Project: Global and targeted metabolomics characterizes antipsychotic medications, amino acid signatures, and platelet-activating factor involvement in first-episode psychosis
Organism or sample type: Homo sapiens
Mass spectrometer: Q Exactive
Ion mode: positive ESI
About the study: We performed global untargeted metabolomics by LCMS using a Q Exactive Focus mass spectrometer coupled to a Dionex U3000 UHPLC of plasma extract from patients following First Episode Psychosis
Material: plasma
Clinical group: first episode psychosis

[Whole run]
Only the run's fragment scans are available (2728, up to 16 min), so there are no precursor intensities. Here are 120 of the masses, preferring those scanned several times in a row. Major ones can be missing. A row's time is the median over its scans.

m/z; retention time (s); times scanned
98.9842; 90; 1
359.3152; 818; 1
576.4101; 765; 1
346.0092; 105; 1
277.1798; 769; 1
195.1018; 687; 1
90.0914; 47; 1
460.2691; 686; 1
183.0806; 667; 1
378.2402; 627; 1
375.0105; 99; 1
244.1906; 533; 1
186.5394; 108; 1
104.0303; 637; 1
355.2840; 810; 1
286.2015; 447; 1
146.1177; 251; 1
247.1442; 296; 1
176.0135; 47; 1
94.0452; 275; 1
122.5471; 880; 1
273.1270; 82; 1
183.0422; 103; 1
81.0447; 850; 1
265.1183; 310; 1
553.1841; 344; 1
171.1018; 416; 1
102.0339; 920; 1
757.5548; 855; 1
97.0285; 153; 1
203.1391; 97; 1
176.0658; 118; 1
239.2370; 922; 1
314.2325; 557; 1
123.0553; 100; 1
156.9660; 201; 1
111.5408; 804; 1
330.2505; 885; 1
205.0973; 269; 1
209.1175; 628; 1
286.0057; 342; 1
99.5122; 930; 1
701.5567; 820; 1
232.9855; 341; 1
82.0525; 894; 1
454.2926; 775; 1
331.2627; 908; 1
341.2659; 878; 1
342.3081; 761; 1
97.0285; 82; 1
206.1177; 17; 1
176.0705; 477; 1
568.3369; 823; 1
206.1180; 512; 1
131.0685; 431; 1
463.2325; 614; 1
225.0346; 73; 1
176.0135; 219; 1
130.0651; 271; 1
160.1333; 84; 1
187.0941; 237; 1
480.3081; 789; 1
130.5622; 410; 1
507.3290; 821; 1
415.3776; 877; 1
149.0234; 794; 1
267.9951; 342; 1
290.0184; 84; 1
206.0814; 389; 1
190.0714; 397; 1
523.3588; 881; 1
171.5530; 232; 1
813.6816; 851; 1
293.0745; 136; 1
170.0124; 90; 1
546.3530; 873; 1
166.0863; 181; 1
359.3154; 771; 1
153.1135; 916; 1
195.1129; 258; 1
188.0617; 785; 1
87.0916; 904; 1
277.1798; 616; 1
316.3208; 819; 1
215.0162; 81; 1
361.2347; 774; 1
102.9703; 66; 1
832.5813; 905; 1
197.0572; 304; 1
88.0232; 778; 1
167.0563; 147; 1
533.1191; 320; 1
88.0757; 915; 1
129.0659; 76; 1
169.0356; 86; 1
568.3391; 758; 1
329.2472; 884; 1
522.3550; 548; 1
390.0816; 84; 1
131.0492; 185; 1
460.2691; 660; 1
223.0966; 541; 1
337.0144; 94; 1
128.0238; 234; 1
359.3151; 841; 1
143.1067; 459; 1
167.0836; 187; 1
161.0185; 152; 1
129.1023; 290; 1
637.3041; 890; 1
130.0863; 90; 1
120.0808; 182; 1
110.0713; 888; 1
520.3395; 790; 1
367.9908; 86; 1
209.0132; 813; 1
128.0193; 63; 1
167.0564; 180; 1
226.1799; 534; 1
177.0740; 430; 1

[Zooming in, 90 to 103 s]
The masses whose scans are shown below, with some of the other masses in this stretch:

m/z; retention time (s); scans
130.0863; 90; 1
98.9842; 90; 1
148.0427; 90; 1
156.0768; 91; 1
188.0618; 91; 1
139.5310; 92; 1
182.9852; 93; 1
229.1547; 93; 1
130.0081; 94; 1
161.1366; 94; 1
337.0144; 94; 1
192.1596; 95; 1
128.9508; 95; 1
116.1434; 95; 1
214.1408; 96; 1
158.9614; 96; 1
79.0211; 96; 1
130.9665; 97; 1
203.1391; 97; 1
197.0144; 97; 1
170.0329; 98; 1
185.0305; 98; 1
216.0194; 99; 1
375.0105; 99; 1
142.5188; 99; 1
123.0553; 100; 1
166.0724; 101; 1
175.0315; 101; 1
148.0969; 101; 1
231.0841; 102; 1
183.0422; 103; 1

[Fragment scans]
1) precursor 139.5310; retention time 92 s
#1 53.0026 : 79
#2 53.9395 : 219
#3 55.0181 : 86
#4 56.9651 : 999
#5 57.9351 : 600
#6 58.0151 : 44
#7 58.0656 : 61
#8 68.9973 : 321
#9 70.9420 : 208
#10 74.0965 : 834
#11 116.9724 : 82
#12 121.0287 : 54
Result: Unassigned.

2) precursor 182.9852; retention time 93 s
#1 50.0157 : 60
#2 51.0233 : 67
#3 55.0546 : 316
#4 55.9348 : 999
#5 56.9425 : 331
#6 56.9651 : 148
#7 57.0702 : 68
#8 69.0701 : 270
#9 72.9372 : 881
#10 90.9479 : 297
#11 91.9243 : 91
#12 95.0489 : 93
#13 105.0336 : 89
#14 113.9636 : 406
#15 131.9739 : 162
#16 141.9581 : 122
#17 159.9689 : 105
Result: Reads as inorganic or metal-containing ion.

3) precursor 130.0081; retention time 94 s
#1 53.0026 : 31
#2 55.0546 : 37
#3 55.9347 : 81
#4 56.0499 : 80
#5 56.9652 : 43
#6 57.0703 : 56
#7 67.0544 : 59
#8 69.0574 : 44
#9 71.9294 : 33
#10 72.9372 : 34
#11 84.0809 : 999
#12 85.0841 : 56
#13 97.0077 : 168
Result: No annotation.

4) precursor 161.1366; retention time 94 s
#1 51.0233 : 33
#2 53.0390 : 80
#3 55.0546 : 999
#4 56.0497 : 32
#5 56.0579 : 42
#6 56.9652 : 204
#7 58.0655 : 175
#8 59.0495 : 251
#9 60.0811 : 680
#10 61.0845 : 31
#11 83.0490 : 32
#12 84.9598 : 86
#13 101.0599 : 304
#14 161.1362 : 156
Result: The ion is C8H18NO2+. The selected precursor is its M+1 isotope peak.

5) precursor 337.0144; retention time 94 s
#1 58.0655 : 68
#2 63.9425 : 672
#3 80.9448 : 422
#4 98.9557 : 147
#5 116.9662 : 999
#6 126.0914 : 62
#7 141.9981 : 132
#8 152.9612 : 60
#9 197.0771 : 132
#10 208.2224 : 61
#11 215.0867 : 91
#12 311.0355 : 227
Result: By mass alone: 126.0914 C7H12NO+, 58.0655 C3H8N+.

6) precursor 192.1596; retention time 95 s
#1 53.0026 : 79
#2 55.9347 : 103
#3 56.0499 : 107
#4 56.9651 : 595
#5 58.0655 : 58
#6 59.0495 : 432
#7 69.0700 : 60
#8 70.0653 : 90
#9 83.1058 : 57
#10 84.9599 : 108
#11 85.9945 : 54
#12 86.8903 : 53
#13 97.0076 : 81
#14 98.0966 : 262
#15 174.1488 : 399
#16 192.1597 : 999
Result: Best structure, with high confidence: Triisopropanolamine, CC(O)CN(CC(C)O)CC(C)O (C9H21NO3, [M+H]+). Class: Organonitrogen compounds.
Peaks: 192.1597 C9H22NO3+ precursor | 174.1488 C9H20NO2+ (H2O lost) | 98.0966 C6H12N+ | 70.0653 C4H8N+ | 69.0700 C5H9+ | 59.0495 C3H7O+ (C6H15NO2 lost) | 58.0655 C3H8N+ (C6H14O3 lost) | 56.0499 C3H6N+ | 53.0026 C3HO+
Candidates for C9H21NO3 [M+H]+, with the chance of each: 0.91 Triisopropanolamine, CC(O)CN(CC(C)O)CC(C)O | 0.09 none of these

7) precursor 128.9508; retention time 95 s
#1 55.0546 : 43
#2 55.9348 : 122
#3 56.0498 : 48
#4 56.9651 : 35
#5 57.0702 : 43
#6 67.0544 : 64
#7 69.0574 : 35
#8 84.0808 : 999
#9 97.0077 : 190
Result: Reads as iron adduct ion (FeC2H3NO2+). This scan alone may not settle the call.

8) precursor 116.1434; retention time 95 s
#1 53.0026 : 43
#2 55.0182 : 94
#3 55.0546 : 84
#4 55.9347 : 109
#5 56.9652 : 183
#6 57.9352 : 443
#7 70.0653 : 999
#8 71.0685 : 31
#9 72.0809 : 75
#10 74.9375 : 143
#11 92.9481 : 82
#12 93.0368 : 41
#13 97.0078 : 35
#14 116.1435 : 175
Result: By mass alone: 72.0809 C4H10N+.

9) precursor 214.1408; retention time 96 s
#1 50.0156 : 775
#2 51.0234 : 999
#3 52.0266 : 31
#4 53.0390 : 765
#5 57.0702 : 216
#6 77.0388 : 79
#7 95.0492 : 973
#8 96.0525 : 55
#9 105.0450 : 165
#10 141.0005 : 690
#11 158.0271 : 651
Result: Appears at about the same time as scan 6, and the two masses fit one molecule, C9H21NO3, as [M+H]+ there and [M+Na]+ here. [M+Na]+ of C9H21NO3, probably Triisopropanolamine, CC(O)CN(CC(C)O)CC(C)O. This ion alone may not settle the call.
Peaks: 95.0492 C6H7O+ | 77.0388 C6H5+ | 57.0702 C4H9+ (C5H12NNaO3 lost) | 53.0390 C4H5+ | 51.0234 C4H3+ | 50.0156 C4H2+•

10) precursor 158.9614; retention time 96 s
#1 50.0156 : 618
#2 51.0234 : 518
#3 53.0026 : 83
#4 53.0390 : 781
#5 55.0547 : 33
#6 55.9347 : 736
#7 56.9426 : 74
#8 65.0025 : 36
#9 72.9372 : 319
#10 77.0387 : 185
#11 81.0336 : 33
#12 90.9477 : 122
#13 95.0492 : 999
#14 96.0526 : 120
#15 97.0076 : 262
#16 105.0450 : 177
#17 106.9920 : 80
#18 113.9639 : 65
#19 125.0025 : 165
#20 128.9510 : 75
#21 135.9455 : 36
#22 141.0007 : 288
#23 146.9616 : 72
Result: Reads as salt cluster ion.

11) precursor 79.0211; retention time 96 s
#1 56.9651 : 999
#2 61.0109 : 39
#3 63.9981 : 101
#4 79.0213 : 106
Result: The ion is C2H7OS+. Much of the strong signal is not assigned to this ion.

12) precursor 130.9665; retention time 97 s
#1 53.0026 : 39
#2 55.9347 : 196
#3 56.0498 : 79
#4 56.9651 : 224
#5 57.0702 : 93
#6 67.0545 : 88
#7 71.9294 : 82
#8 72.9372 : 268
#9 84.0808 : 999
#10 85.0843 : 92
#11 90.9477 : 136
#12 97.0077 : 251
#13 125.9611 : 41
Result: Reads as iron adduct ion (FeC2H5NO2+). This scan alone may not settle the call.

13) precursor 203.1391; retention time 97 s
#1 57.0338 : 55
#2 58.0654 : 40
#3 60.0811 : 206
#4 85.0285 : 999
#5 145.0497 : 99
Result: The ion is C9H19N2O3+.
Peaks: 85.0285 C4H5O2+ (C5H14N2O lost) | 60.0811 C3H10N+ (C6H9NO3 lost) | 58.0654 C3H8N+ (C6H11NO3 lost) | 57.0338 C3H5O+ (C6H14N2O2 lost)

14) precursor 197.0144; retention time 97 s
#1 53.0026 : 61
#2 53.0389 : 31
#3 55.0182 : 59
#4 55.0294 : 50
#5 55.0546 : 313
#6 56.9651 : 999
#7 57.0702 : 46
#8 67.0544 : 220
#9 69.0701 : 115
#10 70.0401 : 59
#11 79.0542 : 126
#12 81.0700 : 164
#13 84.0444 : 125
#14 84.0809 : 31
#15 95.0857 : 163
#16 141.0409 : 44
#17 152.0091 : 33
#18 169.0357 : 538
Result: By mass alone: 70.0401 C2H4N3+, 55.0294 C2H3N2+.

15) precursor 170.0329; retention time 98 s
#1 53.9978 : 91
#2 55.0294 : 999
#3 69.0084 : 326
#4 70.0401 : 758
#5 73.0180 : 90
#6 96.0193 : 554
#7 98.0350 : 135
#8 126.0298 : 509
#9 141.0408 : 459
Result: By mass alone: 98.0350 C3H4N3O+, 96.0193 C3H2N3O+, 70.0401 C2H4N3+, 69.0084 C2HN2O+, 55.0294 C2H3N2+.

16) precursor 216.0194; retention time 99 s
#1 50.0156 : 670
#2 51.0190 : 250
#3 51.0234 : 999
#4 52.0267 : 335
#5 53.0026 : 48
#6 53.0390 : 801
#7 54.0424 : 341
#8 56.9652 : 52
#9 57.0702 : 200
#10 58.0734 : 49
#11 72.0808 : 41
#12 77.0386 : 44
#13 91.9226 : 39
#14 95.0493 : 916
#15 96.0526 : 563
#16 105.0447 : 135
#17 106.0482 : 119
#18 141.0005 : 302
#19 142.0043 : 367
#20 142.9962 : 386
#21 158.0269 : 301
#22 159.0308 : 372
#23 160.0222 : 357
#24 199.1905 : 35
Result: By mass alone: 53.0390 C4H5+, 51.0234 C4H3+.

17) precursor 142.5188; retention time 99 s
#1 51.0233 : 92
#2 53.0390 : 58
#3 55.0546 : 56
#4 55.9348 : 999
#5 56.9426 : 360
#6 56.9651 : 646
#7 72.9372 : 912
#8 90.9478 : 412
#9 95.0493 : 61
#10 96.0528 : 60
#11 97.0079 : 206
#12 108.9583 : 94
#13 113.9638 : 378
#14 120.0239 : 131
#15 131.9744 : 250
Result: No confident match or formula.

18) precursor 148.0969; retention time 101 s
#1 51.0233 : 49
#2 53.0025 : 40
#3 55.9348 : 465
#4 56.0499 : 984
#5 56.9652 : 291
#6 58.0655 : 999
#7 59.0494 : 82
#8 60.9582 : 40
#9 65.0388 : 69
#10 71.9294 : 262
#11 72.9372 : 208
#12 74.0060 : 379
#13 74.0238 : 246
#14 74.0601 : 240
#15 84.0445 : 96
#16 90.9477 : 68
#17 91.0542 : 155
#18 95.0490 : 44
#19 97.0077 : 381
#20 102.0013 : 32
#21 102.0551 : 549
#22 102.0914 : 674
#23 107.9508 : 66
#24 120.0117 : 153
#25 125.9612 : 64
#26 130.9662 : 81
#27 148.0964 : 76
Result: The ion is C6H14NO3+.
Peaks: 148.0964 C6H14NO3+ precursor | 102.0914 C5H12NO+ (CH2O2 lost) | 102.0551 C4H8NO2+ (C2H6O lost) | 95.0490 C6H7O+ (2 H2O + NH3 lost) | 84.0445 C4H6NO+ | 74.0601 C3H8NO+ (C3H6O2 lost) | 74.0238 C2H4NO2+ (C4H10O lost) | 65.0388 C5H5+ | 59.0494 C3H7O+ (C3H7NO2 lost) | 58.0655 C3H8N+ (C3H6O3 lost) | 56.0499 C3H6N+ (C3H8O3 lost) | 53.0025 C3HO+ | 51.0233 C4H3+

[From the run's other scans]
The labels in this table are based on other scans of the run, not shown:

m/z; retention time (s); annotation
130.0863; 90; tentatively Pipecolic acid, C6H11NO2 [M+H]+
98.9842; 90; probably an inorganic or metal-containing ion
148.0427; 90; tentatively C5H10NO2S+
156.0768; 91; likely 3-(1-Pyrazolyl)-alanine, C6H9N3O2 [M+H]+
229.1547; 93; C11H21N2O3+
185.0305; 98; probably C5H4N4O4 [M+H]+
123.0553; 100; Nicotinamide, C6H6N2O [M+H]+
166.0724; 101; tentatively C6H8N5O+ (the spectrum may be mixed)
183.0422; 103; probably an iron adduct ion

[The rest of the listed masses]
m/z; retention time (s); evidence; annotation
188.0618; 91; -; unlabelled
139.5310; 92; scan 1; unlabelled
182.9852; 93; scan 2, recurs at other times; probably an inorganic or metal-containing ion (perhaps background, or a peak's tail)
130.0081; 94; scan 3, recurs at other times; unlabelled (perhaps background, or a peak's tail)
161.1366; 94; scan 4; perhaps an isotope peak of C8H18NO2+
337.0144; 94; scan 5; unlabelled
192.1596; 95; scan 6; Triisopropanolamine, C9H21NO3 [M+H]+, usually a lab contaminant
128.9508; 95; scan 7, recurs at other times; probably an iron adduct ion (perhaps background, or a peak's tail)
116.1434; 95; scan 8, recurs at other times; unlabelled (perhaps background, or a peak's tail)
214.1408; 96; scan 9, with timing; probably [M+Na]+ of the molecule that gives 192.1596 (Triisopropanolamine), usually a lab contaminant
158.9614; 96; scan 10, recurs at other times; probably a salt cluster ion (perhaps background, or a peak's tail)
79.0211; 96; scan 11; probably C2H7OS+ (the spectrum may be mixed)
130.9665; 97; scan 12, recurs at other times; probably an iron adduct ion (perhaps background, or a peak's tail)
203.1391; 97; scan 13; C9H19N2O3+
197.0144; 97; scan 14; unlabelled
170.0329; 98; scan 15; unlabelled
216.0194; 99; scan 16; unlabelled
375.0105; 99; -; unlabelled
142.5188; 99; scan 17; unlabelled
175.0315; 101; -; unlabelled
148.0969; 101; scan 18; C6H14NO3+
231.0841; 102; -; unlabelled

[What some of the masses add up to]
- At 95 s, 2 masses probably come from one molecule, Triisopropanolamine (C9H21NO3), usually a lab contaminant: 192.1596 [M+H]+ and 214.1408 [M+Na]+.